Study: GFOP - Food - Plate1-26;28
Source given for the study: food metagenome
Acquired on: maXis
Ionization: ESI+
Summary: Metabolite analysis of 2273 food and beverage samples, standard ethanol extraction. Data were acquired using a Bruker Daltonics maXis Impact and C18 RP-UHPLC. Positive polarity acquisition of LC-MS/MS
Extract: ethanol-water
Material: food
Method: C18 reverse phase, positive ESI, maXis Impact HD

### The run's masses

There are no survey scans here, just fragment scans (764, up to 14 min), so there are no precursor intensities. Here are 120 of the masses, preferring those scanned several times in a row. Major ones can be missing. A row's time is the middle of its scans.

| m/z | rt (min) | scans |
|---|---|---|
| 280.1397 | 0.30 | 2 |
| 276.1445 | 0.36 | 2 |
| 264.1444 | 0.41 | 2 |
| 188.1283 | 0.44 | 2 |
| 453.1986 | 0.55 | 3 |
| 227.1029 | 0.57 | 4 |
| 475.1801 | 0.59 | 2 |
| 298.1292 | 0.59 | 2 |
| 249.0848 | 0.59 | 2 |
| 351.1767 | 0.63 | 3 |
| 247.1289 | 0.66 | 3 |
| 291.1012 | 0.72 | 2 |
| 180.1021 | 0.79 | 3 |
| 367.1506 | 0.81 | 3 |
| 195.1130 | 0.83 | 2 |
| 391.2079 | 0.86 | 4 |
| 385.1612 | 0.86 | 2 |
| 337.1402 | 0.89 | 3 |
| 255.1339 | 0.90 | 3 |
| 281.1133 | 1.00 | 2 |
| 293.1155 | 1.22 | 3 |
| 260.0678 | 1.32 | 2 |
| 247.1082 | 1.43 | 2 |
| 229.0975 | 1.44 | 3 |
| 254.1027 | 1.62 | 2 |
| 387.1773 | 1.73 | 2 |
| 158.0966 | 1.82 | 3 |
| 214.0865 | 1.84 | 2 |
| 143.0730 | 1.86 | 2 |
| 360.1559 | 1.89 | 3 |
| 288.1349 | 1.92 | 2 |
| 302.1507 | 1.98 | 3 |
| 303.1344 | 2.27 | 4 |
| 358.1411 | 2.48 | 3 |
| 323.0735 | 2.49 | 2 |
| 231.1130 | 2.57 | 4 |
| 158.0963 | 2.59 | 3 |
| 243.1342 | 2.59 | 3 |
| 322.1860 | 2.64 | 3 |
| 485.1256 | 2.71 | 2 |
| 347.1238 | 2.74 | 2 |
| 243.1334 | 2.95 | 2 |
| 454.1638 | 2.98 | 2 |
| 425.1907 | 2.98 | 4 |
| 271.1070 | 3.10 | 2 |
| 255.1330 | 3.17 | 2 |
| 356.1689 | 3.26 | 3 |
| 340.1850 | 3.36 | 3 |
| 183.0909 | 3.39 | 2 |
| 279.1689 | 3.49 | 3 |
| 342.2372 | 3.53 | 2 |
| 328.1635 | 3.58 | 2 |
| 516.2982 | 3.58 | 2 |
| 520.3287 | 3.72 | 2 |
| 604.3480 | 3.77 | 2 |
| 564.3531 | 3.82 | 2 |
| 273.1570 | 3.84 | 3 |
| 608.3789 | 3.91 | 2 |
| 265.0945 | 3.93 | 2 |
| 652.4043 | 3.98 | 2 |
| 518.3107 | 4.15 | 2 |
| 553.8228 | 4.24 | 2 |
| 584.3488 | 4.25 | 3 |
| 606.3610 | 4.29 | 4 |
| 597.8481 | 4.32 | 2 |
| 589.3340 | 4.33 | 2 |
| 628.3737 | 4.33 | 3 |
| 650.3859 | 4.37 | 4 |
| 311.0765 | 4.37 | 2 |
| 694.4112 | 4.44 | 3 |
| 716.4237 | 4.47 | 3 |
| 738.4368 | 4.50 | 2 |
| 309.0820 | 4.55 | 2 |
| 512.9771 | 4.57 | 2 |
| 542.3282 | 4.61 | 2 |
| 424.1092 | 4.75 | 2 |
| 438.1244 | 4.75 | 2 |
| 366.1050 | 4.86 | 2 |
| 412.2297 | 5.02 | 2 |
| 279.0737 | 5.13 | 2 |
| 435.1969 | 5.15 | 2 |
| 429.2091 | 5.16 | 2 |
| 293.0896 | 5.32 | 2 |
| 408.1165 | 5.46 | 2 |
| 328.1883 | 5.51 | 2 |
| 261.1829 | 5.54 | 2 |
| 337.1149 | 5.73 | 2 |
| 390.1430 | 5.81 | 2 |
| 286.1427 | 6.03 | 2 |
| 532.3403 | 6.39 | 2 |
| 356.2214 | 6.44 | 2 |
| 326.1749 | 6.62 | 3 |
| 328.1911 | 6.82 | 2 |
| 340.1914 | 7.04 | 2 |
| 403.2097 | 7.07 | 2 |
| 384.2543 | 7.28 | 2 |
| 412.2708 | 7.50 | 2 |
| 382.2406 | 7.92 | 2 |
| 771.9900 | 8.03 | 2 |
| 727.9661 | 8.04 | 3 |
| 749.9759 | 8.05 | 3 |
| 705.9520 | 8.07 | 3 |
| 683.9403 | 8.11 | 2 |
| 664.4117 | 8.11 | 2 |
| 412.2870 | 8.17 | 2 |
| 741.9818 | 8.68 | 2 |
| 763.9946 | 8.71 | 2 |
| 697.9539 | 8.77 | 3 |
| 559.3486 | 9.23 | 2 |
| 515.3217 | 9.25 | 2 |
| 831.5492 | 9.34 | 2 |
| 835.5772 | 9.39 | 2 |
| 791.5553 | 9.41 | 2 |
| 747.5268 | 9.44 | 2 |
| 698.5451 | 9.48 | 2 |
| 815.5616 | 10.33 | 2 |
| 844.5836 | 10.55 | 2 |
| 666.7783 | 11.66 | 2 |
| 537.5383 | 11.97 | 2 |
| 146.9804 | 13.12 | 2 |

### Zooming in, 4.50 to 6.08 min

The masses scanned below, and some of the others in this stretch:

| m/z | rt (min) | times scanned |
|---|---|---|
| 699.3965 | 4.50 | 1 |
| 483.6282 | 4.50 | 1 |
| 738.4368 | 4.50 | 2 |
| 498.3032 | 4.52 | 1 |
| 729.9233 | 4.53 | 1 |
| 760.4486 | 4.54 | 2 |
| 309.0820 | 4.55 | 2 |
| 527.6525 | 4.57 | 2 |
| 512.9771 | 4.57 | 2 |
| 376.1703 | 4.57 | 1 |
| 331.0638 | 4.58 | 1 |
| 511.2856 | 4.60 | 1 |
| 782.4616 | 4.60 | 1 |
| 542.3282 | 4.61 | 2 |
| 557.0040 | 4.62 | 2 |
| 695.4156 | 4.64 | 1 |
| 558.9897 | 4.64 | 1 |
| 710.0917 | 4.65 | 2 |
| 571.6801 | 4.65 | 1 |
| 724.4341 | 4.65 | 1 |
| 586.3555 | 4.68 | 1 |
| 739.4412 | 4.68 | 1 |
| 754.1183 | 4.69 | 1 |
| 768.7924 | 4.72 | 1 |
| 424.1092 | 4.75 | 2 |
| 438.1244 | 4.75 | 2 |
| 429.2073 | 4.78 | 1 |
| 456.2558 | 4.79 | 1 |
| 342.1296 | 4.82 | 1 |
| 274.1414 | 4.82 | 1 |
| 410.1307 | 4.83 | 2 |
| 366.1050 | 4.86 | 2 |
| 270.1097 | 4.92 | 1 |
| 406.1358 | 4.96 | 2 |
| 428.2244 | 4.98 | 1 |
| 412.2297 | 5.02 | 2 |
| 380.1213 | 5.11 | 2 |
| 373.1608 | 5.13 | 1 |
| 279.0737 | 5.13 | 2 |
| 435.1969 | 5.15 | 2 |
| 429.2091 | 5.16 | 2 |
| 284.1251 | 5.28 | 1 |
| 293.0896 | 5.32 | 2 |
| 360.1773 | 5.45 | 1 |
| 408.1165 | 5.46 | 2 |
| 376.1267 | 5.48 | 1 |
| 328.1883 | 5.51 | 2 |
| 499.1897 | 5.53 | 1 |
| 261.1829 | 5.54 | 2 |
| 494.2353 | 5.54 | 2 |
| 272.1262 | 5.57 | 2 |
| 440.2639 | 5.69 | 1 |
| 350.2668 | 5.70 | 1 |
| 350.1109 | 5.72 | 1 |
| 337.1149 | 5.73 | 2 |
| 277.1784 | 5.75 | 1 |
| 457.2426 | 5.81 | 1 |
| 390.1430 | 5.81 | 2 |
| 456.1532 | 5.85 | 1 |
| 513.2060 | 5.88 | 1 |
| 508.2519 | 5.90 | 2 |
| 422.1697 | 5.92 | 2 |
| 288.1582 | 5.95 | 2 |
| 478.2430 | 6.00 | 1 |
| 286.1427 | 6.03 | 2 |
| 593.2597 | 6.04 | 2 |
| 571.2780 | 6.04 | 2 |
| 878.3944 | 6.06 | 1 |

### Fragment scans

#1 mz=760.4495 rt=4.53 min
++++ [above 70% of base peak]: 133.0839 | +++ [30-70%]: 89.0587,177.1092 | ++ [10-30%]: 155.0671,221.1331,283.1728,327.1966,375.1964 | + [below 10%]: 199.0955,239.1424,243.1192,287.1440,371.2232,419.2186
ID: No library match. No confident formula. Low-mass fragments fit 89.0587 C4H9O2+. Possible markers: 89.0587 (polyethylene glycol unit).

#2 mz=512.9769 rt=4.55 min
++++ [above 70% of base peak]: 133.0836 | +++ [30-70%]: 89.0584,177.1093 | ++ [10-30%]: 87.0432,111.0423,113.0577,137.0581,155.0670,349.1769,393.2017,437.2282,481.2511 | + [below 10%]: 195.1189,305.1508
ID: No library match. No confident formula. Low-mass fragments fit 89.0584 C4H9O2+, 87.0432 C4H7O2+. Possible markers: 89.0584 (polyethylene glycol unit).

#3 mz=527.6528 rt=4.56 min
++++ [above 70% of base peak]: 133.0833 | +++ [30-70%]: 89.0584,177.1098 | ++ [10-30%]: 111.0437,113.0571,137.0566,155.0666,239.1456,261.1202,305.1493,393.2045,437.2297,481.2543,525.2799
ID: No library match. No confident formula. Low-mass fragments fit 89.0584 C4H9O2+. Possible markers: 89.0584 (polyethylene glycol unit).

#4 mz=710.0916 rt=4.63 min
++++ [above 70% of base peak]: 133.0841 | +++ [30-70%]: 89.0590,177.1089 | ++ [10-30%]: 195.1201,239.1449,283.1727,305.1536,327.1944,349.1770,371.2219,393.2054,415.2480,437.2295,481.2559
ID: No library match. No confident formula. Low-mass fragments fit 89.0590 C4H9O2+. Possible markers: 89.0590 (polyethylene glycol unit).

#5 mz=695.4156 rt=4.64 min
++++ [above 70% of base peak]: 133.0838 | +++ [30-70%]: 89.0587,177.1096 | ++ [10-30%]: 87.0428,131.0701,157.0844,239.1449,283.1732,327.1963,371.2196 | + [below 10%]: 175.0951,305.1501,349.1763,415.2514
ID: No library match. No confident formula. Low-mass fragments fit 89.0587 C4H9O2+, 87.0428 C4H7O2+. Possible markers: 89.0587 (polyethylene glycol unit).

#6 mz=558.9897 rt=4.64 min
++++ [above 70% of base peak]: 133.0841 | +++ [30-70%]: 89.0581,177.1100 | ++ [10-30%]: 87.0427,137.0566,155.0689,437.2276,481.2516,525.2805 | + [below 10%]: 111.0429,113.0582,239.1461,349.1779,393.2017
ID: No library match. No confident formula. Low-mass fragments fit 89.0581 C4H9O2+, 87.0427 C4H7O2+. Possible markers: 89.0581 (polyethylene glycol unit).

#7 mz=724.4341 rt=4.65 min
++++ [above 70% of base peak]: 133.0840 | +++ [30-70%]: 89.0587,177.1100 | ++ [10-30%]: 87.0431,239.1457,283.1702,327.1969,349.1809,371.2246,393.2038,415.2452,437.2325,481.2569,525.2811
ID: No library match. No confident formula. Low-mass fragments fit 89.0587 C4H9O2+, 87.0431 C4H7O2+. Possible markers: 89.0587 (polyethylene glycol unit).

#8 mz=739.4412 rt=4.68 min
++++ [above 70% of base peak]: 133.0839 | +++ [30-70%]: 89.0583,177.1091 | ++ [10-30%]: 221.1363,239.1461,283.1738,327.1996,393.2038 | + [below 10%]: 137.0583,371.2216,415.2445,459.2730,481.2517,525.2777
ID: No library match. No confident formula. Low-mass fragments fit 89.0583 C4H9O2+. Possible markers: 89.0583 (polyethylene glycol unit).

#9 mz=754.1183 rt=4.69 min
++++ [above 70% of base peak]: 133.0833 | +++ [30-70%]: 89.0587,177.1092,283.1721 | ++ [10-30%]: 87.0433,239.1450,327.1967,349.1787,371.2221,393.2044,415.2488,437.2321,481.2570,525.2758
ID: Tentative composition C37H33NNaO9S3+. This ion alone may not settle the call. Some main peaks are unassigned, so the spectrum may be mixed.

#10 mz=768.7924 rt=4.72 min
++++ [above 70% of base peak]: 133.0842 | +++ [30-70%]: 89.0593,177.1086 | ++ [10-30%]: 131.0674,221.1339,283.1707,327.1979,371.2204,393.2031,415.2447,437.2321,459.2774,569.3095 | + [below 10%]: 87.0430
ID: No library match. No confident formula. Low-mass fragments fit 89.0593 C4H9O2+, 87.0430 C4H7O2+. Possible markers: 89.0593 (polyethylene glycol unit).

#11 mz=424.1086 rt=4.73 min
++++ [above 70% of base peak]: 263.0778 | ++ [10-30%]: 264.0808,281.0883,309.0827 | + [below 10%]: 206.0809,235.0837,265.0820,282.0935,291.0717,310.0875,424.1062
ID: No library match. No confident formula.

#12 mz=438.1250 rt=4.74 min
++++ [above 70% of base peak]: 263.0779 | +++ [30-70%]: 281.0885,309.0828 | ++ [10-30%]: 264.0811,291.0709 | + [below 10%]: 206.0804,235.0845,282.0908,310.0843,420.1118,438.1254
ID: Likely formula C22H19N3O7 ([M+H]+, ion C22H20N3O7+). Class: Carboxylic acids and derivatives.
Chance of each structure for C22H19N3O7 [M+H]+:
O=C(O)CCC(NC(=O)c1cc2c([nH]c3ccccc32)c(-c2ccc(CO)o2)n1)C(=O)O (in silico), p=0.21
none of these, p=0.79

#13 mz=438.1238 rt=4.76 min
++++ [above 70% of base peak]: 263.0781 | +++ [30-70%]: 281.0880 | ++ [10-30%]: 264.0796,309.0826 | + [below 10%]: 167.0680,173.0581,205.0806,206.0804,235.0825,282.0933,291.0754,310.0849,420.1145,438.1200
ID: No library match. No confident formula. Mass differences fit C5H7NO3 to 309.0826.

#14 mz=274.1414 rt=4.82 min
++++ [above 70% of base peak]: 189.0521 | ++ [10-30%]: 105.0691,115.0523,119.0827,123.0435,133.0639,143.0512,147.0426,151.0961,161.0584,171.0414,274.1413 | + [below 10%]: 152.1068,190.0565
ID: The ion is C16H20NO3+. This scan alone may not settle the call. Some main peaks are unassigned, so the spectrum may be mixed.

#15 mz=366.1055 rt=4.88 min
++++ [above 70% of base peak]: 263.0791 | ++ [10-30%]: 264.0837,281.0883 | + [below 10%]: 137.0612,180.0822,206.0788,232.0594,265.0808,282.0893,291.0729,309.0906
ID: Likely formula C19H15N3O5 ([M+H]+, ion C19H16N3O5+).
Peak assignments:
232.0594 C12H10NO4+ loss of C7H6N2O
137.0612 C8H9O2+
Chance of each structure for C19H15N3O5 [M+H]+:
O=C(O)CNC(=O)c1cc2c([nH]c3ccccc32)c(-c2ccc(CO)o2)n1 (in silico), p=0.18
none of these, p=0.82

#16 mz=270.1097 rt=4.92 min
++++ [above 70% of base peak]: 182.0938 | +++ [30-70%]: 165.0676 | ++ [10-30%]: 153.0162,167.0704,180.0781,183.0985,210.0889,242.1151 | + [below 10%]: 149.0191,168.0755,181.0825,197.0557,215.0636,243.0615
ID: Likely formula C14H17NO3 ([M+Na]+, ion C14H17NNaO3+). This ion alone may not settle the call.
Peak assignments:
242.1151 C13H17NNaO2+ loss of CO
210.0889 C12H13NNaO+ loss of C2H4O2
197.0557 C11H10NaO2+ loss of C3H7NO
182.0938 C11H13NNa+ loss of C3H4O3
180.0781 C11H11NNa+ loss of C3H6O3
167.0704 C9H11O3+ loss of C5H6NNa

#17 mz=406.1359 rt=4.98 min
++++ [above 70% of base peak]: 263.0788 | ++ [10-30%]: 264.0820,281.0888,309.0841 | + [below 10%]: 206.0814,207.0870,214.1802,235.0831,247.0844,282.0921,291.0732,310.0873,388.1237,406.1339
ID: Tentative composition C22H20N3O5+.
Peak assignments:
309.0841 C17H13N2O4+ loss of C5H7NO
206.0814 C11H12NO3+
Chance of each structure for C22H19N3O5 [M+H]+:
O=C(O)C1CCCN1C(=O)c1cc2c([nH]c3ccccc32)c(-c2ccc(CO)o2)n1 (in silico), p=0.19
none of these, p=0.81

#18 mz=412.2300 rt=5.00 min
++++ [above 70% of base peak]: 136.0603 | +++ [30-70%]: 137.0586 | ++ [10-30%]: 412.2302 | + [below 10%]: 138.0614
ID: [M+H]+ of C22H29N5O3; best candidate, uncertain: CCCCCC(CC(=O)CCc1ccc(O)c(OC)c1)n1cnc2c(N)ncnc21. Class: Imidazopyrimidines.
Peak assignments:
412.2302 precursor
137.0586 C8H9O2+
136.0603 C5H6N5+
Chance of each structure for C22H29N5O3 [M+H]+:
CCCCCC(CC(=O)CCc1ccc(O)c(OC)c1)n1cnc2c(N)ncnc21, p=0.65
none of these, p=0.35

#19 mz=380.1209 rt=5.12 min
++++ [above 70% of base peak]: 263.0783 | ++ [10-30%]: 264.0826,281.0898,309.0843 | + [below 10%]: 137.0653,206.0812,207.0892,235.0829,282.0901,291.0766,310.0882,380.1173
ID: Likely formula C20H17N3O5 ([M+H]+, ion C20H18N3O5+).
Peak assignments:
309.0843 C17H13N2O4+ loss of C3H5NO
291.0766 C17H11N2O3+ loss of C3H7NO2
281.0898 C16H13N2O3+ loss of C4H5NO2
206.0812 C11H12NO3+ loss of C9H6N2O2
Chance of each structure for C20H17N3O5 [M+H]+:
CC(NC(=O)c1cc2c([nH]c3ccccc32)c(-c2ccc(CO)o2)n1)C(=O)O (in silico), p=0.20
none of these, p=0.80

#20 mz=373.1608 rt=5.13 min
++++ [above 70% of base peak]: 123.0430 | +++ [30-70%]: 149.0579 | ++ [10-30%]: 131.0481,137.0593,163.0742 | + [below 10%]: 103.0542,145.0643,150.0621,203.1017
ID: Likely formula C21H24O6 ([M+H]+, ion C21H25O6+).
Peak assignments:
163.0742 C10H11O2+
145.0643 C10H9O+
137.0593 C8H9O2+
131.0481 C9H7O+
123.0430 C7H7O2+
103.0542 C8H7+

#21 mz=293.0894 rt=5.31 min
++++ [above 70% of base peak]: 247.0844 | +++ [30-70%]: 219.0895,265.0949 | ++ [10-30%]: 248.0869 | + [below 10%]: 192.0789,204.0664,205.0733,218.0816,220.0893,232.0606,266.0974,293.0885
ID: Likely formula C17H12N2O3 ([M+H]+, ion C17H13N2O3+).
Peak assignments:
293.0885 precursor
265.0949 C16H13N2O2+ loss of CO
247.0844 C16H11N2O+ loss of CH2O2
Chance of each structure for C17H12N2O3 [M+H]+:
Cc1ccc(-c2nc(C(=O)O)cc3c2[nH]c2ccccc23)o1 (in silico), p=0.17
O=C(O)Cc1c2ccccc2n2c1[nH]c(=O)c1ccccc12, p=0.06
none of these, p=0.77

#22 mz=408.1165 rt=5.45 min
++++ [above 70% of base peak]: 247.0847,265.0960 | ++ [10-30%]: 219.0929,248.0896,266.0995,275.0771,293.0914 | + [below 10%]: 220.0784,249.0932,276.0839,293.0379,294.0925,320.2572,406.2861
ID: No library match. Tentative formulas, best first: C19H17F3N3O4+ 0.08.

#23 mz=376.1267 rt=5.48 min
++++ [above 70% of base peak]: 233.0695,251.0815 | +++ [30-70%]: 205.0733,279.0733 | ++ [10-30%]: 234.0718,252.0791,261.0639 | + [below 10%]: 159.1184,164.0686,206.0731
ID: Tentative composition C21H18N3O4+.
Peak assignments:
261.0639 C16H9N2O2+ loss of C5H9NO2
251.0815 C15H11N2O2+ loss of C6H7NO2
233.0695 C15H9N2O+ loss of C6H9NO3
Chance of each structure for C21H17N3O4 [M+H]+:
O=C(O)C1CCCN1C(=O)c1cc2c([nH]c3ccccc32)c(-c2ccoc2)n1 (in silico), p=0.14
none of these, p=0.86

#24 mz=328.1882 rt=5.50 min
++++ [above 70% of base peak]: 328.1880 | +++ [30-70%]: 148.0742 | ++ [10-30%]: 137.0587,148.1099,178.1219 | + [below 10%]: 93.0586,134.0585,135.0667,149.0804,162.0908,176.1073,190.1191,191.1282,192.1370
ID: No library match. Tentative formulas, best first: C15H26N3O5+ 0.10.

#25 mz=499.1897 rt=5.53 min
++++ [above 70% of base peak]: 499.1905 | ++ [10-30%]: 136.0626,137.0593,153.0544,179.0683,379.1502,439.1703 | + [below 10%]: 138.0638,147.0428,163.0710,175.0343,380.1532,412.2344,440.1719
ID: [M+Na]+ of C25H32O9; best candidate, uncertain: COc1cc(CCC(CC(CCc2cc(O)c(O)c(OC)c2)OC(C)=O)OC(C)=O)ccc1O. Class: Diarylheptanoids.
Peak assignments:
499.1905 precursor
439.1703 C23H28NaO7+ loss of C2H4O2
179.0683 C8H12NaO3+
153.0544 C8H9O3+
137.0593 C8H9O2+
Chance of each structure for C25H32O9 [M+Na]+:
COc1cc(CCC(CC(CCc2cc(O)c(O)c(OC)c2)OC(C)=O)OC(C)=O)ccc1O, p=0.54
none of these, p=0.46

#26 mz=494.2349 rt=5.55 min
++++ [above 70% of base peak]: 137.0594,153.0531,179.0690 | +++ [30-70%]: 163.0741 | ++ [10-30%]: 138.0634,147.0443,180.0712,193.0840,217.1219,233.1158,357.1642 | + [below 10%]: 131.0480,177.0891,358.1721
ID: Comes out with scan 25, and together they fit one molecule, C25H32O9, as [M+Na]+ there and [M+NH4]+ here. [M+NH4]+ of C25H32O9; a weak lead is COc1cc(CCC(CC(CCc2cc(O)c(O)c(OC)c2)OC(C)=O)OC(C)=O)ccc1O or something close to it. Class: Diarylheptanoids.
Peak assignments:
233.1158 C14H17O3+
217.1219 C14H17O2+
193.0840 C11H13O3+
179.0690 C10H11O3+
163.0741 C10H11O2+
153.0531 C8H9O3+
147.0443 C9H7O2+
137.0594 C8H9O2+
131.0480 C9H7O+
Chance of each structure for C25H32O9 [M+NH4]+:
COc1cc(CCC(CC(CCc2cc(O)c(O)c(OC)c2)OC(C)=O)OC(C)=O)ccc1O, p=0.39
none of these, p=0.61

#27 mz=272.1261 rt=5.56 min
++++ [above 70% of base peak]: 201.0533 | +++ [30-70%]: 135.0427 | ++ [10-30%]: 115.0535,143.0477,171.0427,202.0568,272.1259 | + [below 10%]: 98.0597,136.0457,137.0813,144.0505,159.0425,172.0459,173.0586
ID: Putatively Piperyline (C16H17NO3, [M+H]+): O=C(C=CC=Cc1ccc2c(c1)OCO2)N1CCCC1.
Peak assignments:
272.1259 precursor
201.0533 C12H9O3+ loss of C4H9N
173.0586 C11H9O2+ loss of C5H9NO
171.0427 C11H7O2+ loss of C5H11NO
159.0425 C10H7O2+ loss of C6H11NO
143.0477 C10H7O+ loss of C6H11NO2
135.0427 C8H7O2+ loss of C8H11NO
115.0535 C9H7+ loss of C7H11NO3
98.0597 C5H8NO+ loss of C11H10O2

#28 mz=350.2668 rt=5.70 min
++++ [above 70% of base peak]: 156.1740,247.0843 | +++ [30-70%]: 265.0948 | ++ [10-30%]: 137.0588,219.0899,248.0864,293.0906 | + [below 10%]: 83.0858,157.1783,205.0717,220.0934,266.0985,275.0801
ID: The ion is C21H36NO3+. This scan alone may not settle the call. Some main peaks are unassigned, so the spectrum may be mixed.

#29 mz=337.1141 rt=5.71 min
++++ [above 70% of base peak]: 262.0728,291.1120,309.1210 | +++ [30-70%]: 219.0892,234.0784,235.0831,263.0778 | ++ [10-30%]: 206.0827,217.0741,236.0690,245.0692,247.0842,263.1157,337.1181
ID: Likely metal adduct ion.

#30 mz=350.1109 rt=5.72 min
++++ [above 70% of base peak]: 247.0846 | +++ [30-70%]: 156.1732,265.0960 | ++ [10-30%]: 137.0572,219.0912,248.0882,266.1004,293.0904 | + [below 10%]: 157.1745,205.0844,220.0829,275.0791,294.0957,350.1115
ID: Likely formula C19H15N3O4 ([M+H]+, ion C19H16N3O4+). Class: Carboxylic acids and derivatives.
Peak assignments:
350.1115 precursor
293.0904 C17H13N2O3+ loss of C2H3NO
275.0791 C17H11N2O2+ loss of C2H5NO2
265.0960 C16H13N2O2+ loss of C3H3NO2
247.0846 C16H11N2O+ loss of C3H5NO3
219.0912 C15H11N2+ loss of C4H5NO4

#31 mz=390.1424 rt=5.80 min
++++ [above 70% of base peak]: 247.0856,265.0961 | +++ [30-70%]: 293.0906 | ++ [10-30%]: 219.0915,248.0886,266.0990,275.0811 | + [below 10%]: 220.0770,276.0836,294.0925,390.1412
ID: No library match. Tentative formulas, best first: C20H19F3N3O2+ 0.09.

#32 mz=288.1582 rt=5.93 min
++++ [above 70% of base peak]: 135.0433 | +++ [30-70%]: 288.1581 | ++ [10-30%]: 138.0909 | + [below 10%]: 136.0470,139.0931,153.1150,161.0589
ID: Putatively Piperanine (C17H21NO3, [M+H]+): O=C(C=CCCc1ccc2c(c1)OCO2)N1CCCCC1.
Peak assignments:
288.1581 precursor
161.0589 C10H9O2+ loss of C7H13NO
138.0909 C8H12NO+ loss of C9H10O2
135.0433 C8H7O2+ methylenedioxybenzyl or methoxybenzoyl

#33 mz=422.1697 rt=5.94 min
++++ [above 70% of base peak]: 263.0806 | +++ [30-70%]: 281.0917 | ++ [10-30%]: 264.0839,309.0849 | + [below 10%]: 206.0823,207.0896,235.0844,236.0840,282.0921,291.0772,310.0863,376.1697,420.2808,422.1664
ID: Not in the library, but it fragments like a known compound (CC(C)CC(NC(=O)c1cc(-c2ccccn2)nc2ccccc12)C(=O)O) offset by +58.0055 = +C2H2O2. Likely C23H23N3O5, observed as [M+H]+. The link is tentative.
Peak assignments:
422.1664 precursor
309.0849 C17H13N2O4+ loss of C6H11NO
291.0772 C17H11N2O3+ loss of C6H13NO2
281.0917 C16H13N2O3+ loss of C7H11NO2
263.0806 C16H11N2O2+ loss of C7H13NO3
206.0823 C11H12NO3+

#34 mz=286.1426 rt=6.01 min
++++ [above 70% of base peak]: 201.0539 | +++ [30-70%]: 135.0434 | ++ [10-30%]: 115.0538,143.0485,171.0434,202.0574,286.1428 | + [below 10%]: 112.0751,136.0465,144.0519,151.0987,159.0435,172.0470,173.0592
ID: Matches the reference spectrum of Piperine. Formula C17H19NO3, ion [M+H]+, structure O=C(C=CC=Cc1ccc2c(c1)OCO2)N1CCCCC1.
Peak assignments:
286.1428 precursor
201.0539 C12H9O3+ loss of C5H11N
173.0592 C11H9O2+ loss of C6H11NO
171.0434 C11H7O2+ loss of C6H13NO
159.0435 C10H7O2+ loss of C7H13NO
143.0485 C10H7O+ loss of C7H13NO2
135.0434 C8H7O2+ loss of C9H13NO
115.0538 C9H7+ loss of C8H13NO3
112.0751 C6H10NO+ loss of C11H10O2

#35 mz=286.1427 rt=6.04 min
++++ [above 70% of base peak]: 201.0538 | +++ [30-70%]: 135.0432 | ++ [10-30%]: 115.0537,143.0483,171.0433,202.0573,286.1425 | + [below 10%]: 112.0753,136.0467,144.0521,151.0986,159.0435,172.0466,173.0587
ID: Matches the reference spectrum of Piperine. Formula C17H19NO3, ion [M+H]+, structure O=C(C=CC=Cc1ccc2c(c1)OCO2)N1CCCCC1. Belongs to Alkaloids and derivatives.
Peak assignments:
286.1425 precursor
201.0538 C12H9O3+ loss of C5H11N
173.0587 C11H9O2+ loss of C6H11NO
171.0433 C11H7O2+ loss of C6H13NO
159.0435 C10H7O2+ loss of C7H13NO
143.0483 C10H7O+ loss of C7H13NO2
135.0432 C8H7O2+ loss of C9H13NO
115.0537 C9H7+ loss of C8H13NO3
112.0753 C6H10NO+ loss of C11H10O2

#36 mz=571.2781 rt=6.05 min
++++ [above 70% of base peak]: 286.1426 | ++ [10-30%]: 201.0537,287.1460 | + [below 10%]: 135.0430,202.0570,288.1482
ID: Appears at about the same time as scan 34, and together they fit one molecule, C17H19NO3, as [M+H]+ there and [2M+H]+ here. The ion is then C34H39N2O6+.
Peak assignments:
286.1426 C17H20NO3+
201.0537 C12H9O3+

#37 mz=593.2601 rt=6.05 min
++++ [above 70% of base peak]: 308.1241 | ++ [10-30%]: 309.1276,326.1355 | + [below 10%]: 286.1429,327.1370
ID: Appears at about the same time as scan 34, and the two masses fit one molecule, C17H19NO3, as [M+H]+ there and [2M+Na]+ here. That would make the ion C34H38N2NaO6+.
Peak assignments:
308.1241 C17H19NNaO3+

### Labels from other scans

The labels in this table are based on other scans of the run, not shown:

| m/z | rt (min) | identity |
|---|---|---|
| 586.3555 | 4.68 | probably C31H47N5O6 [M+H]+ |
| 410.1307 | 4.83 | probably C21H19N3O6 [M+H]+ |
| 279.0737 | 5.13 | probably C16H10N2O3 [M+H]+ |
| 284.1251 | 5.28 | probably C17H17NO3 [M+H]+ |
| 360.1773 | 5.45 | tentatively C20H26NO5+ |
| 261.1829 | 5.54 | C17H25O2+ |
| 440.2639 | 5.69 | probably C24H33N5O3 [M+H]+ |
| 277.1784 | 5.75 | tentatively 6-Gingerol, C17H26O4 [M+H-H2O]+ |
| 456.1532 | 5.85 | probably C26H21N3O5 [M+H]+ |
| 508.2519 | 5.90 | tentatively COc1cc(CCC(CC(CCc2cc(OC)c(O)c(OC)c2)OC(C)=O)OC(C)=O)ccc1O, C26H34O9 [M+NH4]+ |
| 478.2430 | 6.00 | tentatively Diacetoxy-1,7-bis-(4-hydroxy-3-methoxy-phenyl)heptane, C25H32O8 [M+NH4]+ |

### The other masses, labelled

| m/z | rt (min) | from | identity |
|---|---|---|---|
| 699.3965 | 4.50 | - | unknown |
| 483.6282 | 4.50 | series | probably an ethoxylated polymer, in a series with steps of C2H4O |
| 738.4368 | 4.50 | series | probably an ethoxylated polymer, in a series with steps of C2H4O |
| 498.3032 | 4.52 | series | probably an ethoxylated polymer, in a series with steps of C2H4O |
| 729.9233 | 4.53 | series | probably an ethoxylated polymer, in a series with steps of C2H4O |
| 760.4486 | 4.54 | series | probably an ethoxylated polymer, in a series with steps of C2H4O |
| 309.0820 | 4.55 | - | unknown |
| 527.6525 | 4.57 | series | probably an ethoxylated polymer, in a series with steps of C2H4O |
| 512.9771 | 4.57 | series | probably an ethoxylated polymer, in a series with steps of C2H4O |
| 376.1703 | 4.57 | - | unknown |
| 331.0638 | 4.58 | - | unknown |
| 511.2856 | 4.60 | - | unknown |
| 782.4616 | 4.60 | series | probably an ethoxylated polymer, in a series with steps of C2H4O |
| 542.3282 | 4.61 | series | probably an ethoxylated polymer, in a series with steps of C2H4O |
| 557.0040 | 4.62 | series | probably an ethoxylated polymer, in a series with steps of C2H4O |
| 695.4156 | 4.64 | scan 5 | unknown |
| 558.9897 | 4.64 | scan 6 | unknown |
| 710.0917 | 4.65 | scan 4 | unknown |
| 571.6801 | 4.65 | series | probably an ethoxylated polymer, in a series with steps of C2H4O |
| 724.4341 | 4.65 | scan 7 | unknown |
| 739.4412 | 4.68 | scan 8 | unknown |
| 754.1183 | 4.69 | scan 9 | tentatively C37H33NNaO9S3+ (the spectrum may be mixed) |
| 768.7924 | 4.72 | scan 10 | unknown |
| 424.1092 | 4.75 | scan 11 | unknown |
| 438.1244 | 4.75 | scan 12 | probably C22H19N3O7 [M+H]+ |
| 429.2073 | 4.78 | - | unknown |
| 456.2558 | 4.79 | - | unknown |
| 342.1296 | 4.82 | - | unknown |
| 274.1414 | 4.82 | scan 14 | probably C16H20NO3+ (the spectrum may be mixed) |
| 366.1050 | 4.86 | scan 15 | probably C19H15N3O5 [M+H]+ |
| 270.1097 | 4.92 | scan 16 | probably C14H17NO3 [M+Na]+ |
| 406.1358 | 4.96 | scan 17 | tentatively C22H20N3O5+ |
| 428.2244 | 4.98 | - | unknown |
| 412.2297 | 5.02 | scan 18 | tentatively CCCCCC(CC(=O)CCc1ccc(O)c(OC)c1)n1cnc2c(N)ncnc21, C22H29N5O3 [M+H]+ |
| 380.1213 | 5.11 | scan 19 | probably C20H17N3O5 [M+H]+ |
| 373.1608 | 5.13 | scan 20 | probably C21H24O6 [M+H]+ |
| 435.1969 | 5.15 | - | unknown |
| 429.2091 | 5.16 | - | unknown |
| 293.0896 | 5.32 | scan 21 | probably C17H12N2O3 [M+H]+ |
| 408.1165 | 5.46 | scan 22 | unknown |
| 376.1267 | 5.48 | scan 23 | tentatively C21H18N3O4+ |
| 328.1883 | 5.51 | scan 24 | unknown |
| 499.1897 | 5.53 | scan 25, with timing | probably [M+Na]+ of the molecule that gives 494.2353 (C25H32O9) |
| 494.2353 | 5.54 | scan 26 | tentatively COc1cc(CCC(CC(CCc2cc(O)c(O)c(OC)c2)OC(C)=O)OC(C)=O)ccc1O or an isomer, C25H32O9 [M+NH4]+ |
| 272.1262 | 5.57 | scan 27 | putatively Piperyline, C16H17NO3 [M+H]+ |
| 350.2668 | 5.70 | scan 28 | probably C21H36NO3+ (the spectrum may be mixed) |
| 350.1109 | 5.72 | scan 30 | probably C19H15N3O4 [M+H]+ |
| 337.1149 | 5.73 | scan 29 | probably a metal adduct ion |
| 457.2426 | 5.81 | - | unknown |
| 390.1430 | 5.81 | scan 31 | unknown |
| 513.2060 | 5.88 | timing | probably [M+Na]+ of the molecule that gives 508.2519 (C26H34O9) |
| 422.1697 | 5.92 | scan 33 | probably C23H23N3O5 [M+H]+ |
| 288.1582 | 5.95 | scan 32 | putatively Piperanine, C17H21NO3 [M+H]+ |
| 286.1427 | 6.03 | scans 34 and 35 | putatively Piperine, C17H19NO3 [M+H]+ |
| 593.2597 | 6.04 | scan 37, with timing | probably [2M+Na]+ of the molecule that gives 286.1427 (putatively Piperine) |
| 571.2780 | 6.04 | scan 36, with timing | probably [2M+H]+ of the molecule that gives 286.1427 (putatively Piperine) |
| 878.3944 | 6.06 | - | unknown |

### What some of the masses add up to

- At 5.54 min, 2 masses probably come from one molecule, tentatively COc1cc(CCC(CC(CCc2cc(O)c(O)c(OC)c2)OC(C)=O)OC(C)=O)ccc1O or an isomer (C25H32O9): 494.2353 [M+NH4]+ and 499.1897 [M+Na]+.
- At 5.90 min, 2 masses probably come from one molecule, tentatively COc1cc(CCC(CC(CCc2cc(OC)c(O)c(OC)c2)OC(C)=O)OC(C)=O)ccc1O (C26H34O9): 508.2519 [M+NH4]+ and 513.2060 [M+Na]+.
- At 6.03 min, 3 masses probably come from one molecule, putatively Piperine (C17H19NO3): 286.1427 [M+H]+, 571.2780 [2M+H]+ and 593.2597 [2M+Na]+.